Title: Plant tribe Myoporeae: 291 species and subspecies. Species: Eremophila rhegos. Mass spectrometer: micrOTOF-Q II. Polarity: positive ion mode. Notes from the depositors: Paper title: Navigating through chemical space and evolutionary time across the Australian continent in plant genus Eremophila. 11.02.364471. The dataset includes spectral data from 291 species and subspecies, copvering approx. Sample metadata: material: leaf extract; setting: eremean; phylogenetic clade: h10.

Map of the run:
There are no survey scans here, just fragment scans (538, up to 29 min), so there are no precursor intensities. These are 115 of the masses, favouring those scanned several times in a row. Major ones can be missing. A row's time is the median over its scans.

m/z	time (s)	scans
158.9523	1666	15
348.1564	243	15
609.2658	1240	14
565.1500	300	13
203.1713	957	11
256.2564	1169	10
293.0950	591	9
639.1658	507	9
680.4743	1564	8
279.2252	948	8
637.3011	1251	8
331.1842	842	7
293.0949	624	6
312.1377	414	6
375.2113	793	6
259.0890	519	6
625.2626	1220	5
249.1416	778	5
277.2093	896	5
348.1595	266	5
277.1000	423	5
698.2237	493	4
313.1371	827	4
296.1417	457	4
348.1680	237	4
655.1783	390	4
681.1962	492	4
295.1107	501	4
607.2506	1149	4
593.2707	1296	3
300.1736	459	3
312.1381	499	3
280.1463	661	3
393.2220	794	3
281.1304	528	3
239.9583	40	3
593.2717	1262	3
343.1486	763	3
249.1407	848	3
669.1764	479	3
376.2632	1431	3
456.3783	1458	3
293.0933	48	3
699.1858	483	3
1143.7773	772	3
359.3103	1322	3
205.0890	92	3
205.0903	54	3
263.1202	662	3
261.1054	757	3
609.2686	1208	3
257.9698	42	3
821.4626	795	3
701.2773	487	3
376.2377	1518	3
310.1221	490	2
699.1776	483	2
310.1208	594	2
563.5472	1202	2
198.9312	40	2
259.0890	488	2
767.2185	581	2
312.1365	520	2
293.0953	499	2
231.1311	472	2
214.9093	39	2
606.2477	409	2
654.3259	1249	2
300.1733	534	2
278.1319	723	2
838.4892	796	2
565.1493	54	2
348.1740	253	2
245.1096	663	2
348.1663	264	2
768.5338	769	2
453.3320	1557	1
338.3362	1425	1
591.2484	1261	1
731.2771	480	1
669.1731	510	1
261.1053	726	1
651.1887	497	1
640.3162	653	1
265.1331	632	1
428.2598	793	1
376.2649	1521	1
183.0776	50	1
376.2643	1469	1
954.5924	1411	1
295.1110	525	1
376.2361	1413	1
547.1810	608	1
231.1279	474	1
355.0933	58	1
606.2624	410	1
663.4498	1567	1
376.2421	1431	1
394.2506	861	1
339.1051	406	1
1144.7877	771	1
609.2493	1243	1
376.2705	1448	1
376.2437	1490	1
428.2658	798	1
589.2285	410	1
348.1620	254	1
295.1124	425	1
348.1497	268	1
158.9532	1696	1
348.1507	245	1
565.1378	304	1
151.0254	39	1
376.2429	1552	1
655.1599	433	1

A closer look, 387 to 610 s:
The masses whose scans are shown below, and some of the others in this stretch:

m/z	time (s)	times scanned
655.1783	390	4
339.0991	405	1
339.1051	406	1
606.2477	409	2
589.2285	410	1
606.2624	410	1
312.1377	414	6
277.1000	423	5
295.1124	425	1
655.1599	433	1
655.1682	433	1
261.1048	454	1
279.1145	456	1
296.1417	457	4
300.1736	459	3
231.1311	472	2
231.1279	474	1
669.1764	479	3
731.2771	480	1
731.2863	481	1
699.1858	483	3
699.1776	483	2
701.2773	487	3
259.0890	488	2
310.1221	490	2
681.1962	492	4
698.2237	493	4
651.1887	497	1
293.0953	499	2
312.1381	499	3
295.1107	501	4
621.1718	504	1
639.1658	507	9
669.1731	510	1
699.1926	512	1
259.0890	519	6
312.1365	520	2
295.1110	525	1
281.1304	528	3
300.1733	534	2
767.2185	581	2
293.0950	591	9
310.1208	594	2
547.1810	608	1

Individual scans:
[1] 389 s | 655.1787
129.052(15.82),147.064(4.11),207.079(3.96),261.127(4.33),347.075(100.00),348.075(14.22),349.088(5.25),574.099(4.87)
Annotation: The ion is C29H35O17+. Class: Flavonoids. A better scan would help confirm this.
Peaks:
  147.064 C6H11O4+
  261.127 C19H17O+
  347.075 C17H15O8+

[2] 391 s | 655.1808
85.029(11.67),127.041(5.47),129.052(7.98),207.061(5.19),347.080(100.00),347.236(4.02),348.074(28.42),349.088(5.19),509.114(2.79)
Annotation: The ion is C29H35O17+. Class: Flavonoids. A better scan would help confirm this.
Peaks:
  85.029 C4H5O2+
  347.080 C10H19O13+

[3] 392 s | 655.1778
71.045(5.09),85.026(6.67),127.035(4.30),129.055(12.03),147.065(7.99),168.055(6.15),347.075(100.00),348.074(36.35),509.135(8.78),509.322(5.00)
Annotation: The ion is C29H35O17+. A better scan would help confirm this.
Peaks:
  129.055 C6H9O3+
  147.065 C6H11O4+
  347.075 C17H15O8+

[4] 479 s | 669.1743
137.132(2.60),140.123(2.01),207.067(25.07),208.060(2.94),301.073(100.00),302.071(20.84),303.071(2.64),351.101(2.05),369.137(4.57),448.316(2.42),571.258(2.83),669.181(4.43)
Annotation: Ion C33H33O15+, likely [M+H]+ of C33H32O15; structure open. Class: Flavonoids.
Peaks:
  207.067 C11H11O4+
  669.181 C33H33O15+ (precursor)
Chance of each structure for C33H32O15 [M+H]+:
  COc1cc(-c2cc(=O)c3c(O)cc(OC4OC(COC(=O)C=Cc5cc(OC)c(O)c(OC)c5)C(O)C(O)C4O)cc3o2)ccc1O (in silico) 0.15
  COc1cc(C=CC(=O)OCC2OC(Oc3cc4oc(-c5ccc(O)cc5)cc(=O)c4c(O)c3OC)C(O)C(O)C2O)cc(OC)c1O 0.07
  something else 0.78

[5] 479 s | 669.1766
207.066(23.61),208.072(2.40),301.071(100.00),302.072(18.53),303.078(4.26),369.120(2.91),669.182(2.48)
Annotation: The ion is C33H33O15+. Class: Flavonoids.
Peaks:
  207.066 C11H11O4+
  301.071 C16H13O6+
  669.182 C33H33O15+ (precursor)

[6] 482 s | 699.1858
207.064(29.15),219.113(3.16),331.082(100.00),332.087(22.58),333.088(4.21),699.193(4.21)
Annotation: Tentatively tricin 7-O-[sinapoyl]-glucoside, COc1cc(C=CC(=O)OCC2OC(Oc3cc(O)c4c(=O)cc(-c5cc(OC)c(O)c(OC)c5)oc4c3)C(O)C(O)C2O)cc(OC)c1O or a related isomer (C34H34O16, [M+H]+). Class: Flavonoids. A better scan would help confirm this.
Peaks:
  207.064 C11H11O4+
  331.082 C17H15O7+
  699.193 C34H35O16+ (precursor)

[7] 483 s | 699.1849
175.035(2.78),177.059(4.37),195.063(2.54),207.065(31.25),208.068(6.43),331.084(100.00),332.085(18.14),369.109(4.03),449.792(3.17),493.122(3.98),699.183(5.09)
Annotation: Tentatively tricin 7-O-[sinapoyl]-glucoside, COc1cc(C=CC(=O)OCC2OC(Oc3cc(O)c4c(=O)cc(-c5cc(OC)c(O)c(OC)c5)oc4c3)C(O)C(O)C2O)cc(OC)c1O or a related isomer (C34H34O16, [M+H]+). Class: Flavonoids.
Peaks:
  207.065 C11H11O4+
  369.109 C24H17O4+
Chance of each structure for C34H34O16 [M+H]+:
  tricin 7-O-[sinapoyl]-glucoside, COc1cc(C=CC(=O)OCC2OC(Oc3cc(O)c4c(=O)cc(-c5cc(OC)c(O)c(OC)c5)oc4c3)C(O)C(O)C2O)cc(OC)c1O 0.36
  something else 0.64

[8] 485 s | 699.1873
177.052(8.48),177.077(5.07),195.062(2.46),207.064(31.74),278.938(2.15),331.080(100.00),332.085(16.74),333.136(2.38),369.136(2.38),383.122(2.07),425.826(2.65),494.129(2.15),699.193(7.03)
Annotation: Tentatively tricin 7-O-[sinapoyl]-glucoside, COc1cc(C=CC(=O)OCC2OC(Oc3cc(O)c4c(=O)cc(-c5cc(OC)c(O)c(OC)c5)oc4c3)C(O)C(O)C2O)cc(OC)c1O or a related isomer (C34H34O16, [M+H]+). Class: Flavonoids. A better scan would help confirm this.
Peaks:
  177.077 C7H13O5+
  207.064 C11H11O4+
  331.080 C17H15O7+
  699.193 C34H35O16+ (precursor)

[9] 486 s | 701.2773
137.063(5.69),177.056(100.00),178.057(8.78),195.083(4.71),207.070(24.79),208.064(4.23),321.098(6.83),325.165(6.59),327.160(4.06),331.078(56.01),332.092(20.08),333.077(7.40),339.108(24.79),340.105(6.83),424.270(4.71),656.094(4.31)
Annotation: Ion C36H45O14+, likely [M+H]+ of C36H44O14; structure open. A better scan would help confirm this.
Peaks:
  177.056 C10H9O3+
  321.098 C16H17O7+
  325.165 C17H25O6+
  327.160 C20H23O4+
  333.077 C20H13O5+
  339.108 C16H19O8+
Chance of each structure for C36H44O14 [M+H]+:
  COc1ccc(C=CC(=O)OCC2OC(Oc3ccc(CC(CO)C(CO)Cc4ccc(O)c(OC)c4)cc3OC)C(O)C(O)C2O)cc1O (in silico) 0.13
  COc1cc(C=CC(=O)OCC2OC(Oc3ccc(CC(CO)C(CO)Cc4ccc(O)c(OC)c4)cc3OC)C(O)C(O)C2O)ccc1O 0.08
  something else 0.79

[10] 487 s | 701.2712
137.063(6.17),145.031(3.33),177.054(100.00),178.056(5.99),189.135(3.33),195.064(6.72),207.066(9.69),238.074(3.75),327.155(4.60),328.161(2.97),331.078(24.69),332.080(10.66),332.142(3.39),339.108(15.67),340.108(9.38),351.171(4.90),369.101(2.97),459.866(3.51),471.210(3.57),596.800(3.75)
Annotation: Ion formula probably C32H45O17+.
Peaks:
  177.054 C10H9O3+
  195.064 C10H11O4+
  207.066 C11H11O4+
  327.155 C20H23O4+
  339.108 C16H19O8+
  351.171 C26H23O+

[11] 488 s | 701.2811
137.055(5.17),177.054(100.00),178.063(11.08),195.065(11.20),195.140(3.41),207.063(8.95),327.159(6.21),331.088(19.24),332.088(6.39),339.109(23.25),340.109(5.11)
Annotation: The ion is C36H45O14+. Class: Lignan glycosides.
Peaks:
  177.054 C10H9O3+
  195.065 C10H11O4+
  207.063 C11H11O4+
  327.159 C20H23O4+
  331.088 C10H19O12+
  339.109 C16H19O8+

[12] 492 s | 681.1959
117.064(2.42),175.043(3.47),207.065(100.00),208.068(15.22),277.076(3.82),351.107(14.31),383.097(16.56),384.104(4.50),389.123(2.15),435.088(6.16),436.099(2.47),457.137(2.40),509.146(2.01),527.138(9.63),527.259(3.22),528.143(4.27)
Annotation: Ion formula probably C31H37O17+.
Peaks:
  207.065 C11H11O4+
  351.107 C17H19O8+
  383.097 C17H19O10+
  435.088 C20H19O11+
  527.138 C23H27O14+

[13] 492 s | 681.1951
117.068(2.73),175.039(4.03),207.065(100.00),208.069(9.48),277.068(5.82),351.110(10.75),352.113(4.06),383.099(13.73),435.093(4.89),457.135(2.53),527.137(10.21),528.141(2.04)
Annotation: Ion formula probably C31H37O17+.
Peaks:
  175.039 C10H7O3+
  207.065 C11H11O4+
  277.068 C14H13O6+
  527.137 C23H27O14+

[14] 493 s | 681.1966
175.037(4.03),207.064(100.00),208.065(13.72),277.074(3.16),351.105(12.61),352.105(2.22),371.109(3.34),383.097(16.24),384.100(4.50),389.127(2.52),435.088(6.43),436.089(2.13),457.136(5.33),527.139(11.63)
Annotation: Ion formula probably C31H37O17+.
Peaks:
  175.037 C10H7O3+
  207.064 C11H11O4+
  383.097 C17H19O10+
  435.088 C20H19O11+
  527.139 C23H27O14+

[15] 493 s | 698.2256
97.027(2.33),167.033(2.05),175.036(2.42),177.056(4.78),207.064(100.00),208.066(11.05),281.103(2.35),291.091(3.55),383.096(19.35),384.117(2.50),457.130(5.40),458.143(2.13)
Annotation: Ion formula probably C31H40NO17+. This ion alone may not settle the call.
Peaks:
  207.064 C11H11O4+
  383.096 C17H19O10+
  457.130 C20H25O12+

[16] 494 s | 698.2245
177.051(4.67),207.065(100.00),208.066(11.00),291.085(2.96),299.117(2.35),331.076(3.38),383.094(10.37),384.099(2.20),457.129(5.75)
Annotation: Ion formula probably C31H40NO17+. This ion alone may not settle the call.
Peaks:
  207.065 C11H11O4+
  457.129 C20H25O12+

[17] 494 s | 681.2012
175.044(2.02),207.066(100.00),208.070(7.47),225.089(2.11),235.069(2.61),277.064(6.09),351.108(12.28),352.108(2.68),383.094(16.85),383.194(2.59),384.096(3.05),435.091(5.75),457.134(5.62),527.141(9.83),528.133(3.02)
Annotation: Ion formula probably C31H37O17+. A better scan would help confirm this.
Peaks:
  207.066 C11H11O4+
  351.108 C17H19O8+
  383.094 C17H19O10+
  435.091 C20H19O11+
  527.141 C23H27O14+

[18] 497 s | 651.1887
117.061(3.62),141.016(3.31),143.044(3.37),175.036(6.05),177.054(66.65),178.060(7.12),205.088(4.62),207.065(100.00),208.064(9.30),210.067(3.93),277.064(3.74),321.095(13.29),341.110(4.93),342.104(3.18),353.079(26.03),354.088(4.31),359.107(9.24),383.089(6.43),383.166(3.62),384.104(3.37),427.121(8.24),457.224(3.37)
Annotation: Ion C30H35O16+, likely [M+H]+ of C30H34O16; structure open.
Peaks:
  177.054 C10H9O3+
  205.088 C12H13O3+
  207.065 C11H11O4+
  321.095 C16H17O7+
  341.110 C12H21O11+
  353.079 C23H13O4+
  427.121 C19H23O11+

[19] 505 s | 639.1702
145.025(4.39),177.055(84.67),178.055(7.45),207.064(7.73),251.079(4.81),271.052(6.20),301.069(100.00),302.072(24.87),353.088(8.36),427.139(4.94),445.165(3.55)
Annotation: Ion C32H31O14+, likely [M+H]+ of C32H30O14; structure open. Class: Flavonoids.
Peaks:
  177.055 C10H9O3+
  207.064 C11H11O4+
  251.079 C9H15O8+
  301.069 C16H13O6+
  427.139 C23H23O8+
Chance of each structure for C32H30O14 [M+H]+:
  COc1cc(C=CC(=O)OCC2OC(Oc3cc4oc(-c5ccc(O)cc5)cc(=O)c4c(O)c3OC)C(O)C(O)C2O)ccc1O 0.20
  COc1cc(C=CC(=O)OCC2OC(Oc3cc(O)c4c(=O)cc(-c5ccc(O)c(OC)c5)oc4c3)C(O)C(O)C2O)ccc1O (in silico) 0.04
  something else 0.76

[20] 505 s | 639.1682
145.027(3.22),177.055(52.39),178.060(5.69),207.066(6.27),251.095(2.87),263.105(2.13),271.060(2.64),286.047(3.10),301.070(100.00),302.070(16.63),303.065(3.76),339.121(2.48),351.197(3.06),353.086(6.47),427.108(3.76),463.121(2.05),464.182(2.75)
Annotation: Ion C32H31O14+, likely [M+H]+ of C32H30O14; structure open. Class: Flavonoids.
Peaks:
  177.055 C10H9O3+
  207.066 C11H11O4+
  301.070 C16H13O6+
  353.086 C16H17O9+
Chance of each structure for C32H30O14 [M+H]+:
  COc1cc(C=CC(=O)OCC2OC(Oc3cc4oc(-c5ccc(O)cc5)cc(=O)c4c(O)c3OC)C(O)C(O)C2O)ccc1O 0.20
  COc1cc(C=CC(=O)OCC2OC(Oc3cc(O)c4c(=O)cc(-c5ccc(O)c(OC)c5)oc4c3)C(O)C(O)C2O)ccc1O (in silico) 0.04
  something else 0.76

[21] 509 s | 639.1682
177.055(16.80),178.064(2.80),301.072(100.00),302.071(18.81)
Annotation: The ion is C32H31O14+. Class: Flavonoids.
Peaks:
  177.055 C10H9O3+
  301.072 C16H13O6+

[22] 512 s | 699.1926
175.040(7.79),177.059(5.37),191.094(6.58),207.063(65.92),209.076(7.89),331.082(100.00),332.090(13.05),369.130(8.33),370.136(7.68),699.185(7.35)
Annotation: Tentatively tricin 7-O-[sinapoyl]-glucoside, COc1cc(C=CC(=O)OCC2OC(Oc3cc(O)c4c(=O)cc(-c5cc(OC)c(O)c(OC)c5)oc4c3)C(O)C(O)C2O)cc(OC)c1O or a related isomer (C34H34O16, [M+H]+).
Peaks:
  175.040 C10H7O3+
  207.063 C11H11O4+
  331.082 C17H15O7+
  699.185 C34H35O16+ (precursor)
Chance of each structure for C34H34O16 [M+H]+:
  tricin 7-O-[sinapoyl]-glucoside, COc1cc(C=CC(=O)OCC2OC(Oc3cc(O)c4c(=O)cc(-c5cc(OC)c(O)c(OC)c5)oc4c3)C(O)C(O)C2O)cc(OC)c1O 0.36
  something else 0.64

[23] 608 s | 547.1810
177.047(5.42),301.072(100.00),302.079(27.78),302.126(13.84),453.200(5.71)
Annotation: Ion formula probably C27H31O12+.
Peaks:
  301.072 C16H13O6+

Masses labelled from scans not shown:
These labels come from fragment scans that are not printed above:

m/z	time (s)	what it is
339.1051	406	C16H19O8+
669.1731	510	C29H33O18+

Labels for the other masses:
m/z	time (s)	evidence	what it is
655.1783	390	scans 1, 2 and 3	probably C29H35O17+
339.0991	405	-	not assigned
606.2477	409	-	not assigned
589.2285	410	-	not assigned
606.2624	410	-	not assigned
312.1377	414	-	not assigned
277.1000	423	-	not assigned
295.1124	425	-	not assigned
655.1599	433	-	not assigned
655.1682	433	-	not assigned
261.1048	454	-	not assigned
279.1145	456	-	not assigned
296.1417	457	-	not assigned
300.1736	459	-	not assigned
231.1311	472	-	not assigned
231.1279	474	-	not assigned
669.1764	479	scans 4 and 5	probably C33H32O15 [M+H]+
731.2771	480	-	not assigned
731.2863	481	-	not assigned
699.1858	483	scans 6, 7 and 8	tentatively tricin 7-O-[sinapoyl]-glucoside or an isomer, C34H34O16 [M+H]+
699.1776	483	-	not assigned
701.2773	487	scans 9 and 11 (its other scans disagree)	probably C36H44O14 [M+H]+
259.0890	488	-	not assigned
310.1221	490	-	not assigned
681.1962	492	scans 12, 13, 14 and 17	tentatively C31H37O17+
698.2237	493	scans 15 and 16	tentatively C31H40NO17+
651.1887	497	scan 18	probably C30H34O16 [M+H]+
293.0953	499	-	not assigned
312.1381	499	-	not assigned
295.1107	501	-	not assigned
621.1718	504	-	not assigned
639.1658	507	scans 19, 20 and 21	probably C32H30O14 [M+H]+
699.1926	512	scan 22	tentatively tricin 7-O-[sinapoyl]-glucoside or an isomer, C34H34O16 [M+H]+
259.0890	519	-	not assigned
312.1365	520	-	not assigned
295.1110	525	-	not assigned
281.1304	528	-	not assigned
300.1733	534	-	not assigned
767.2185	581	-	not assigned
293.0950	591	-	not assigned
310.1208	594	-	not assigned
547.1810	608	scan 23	tentatively C27H31O12+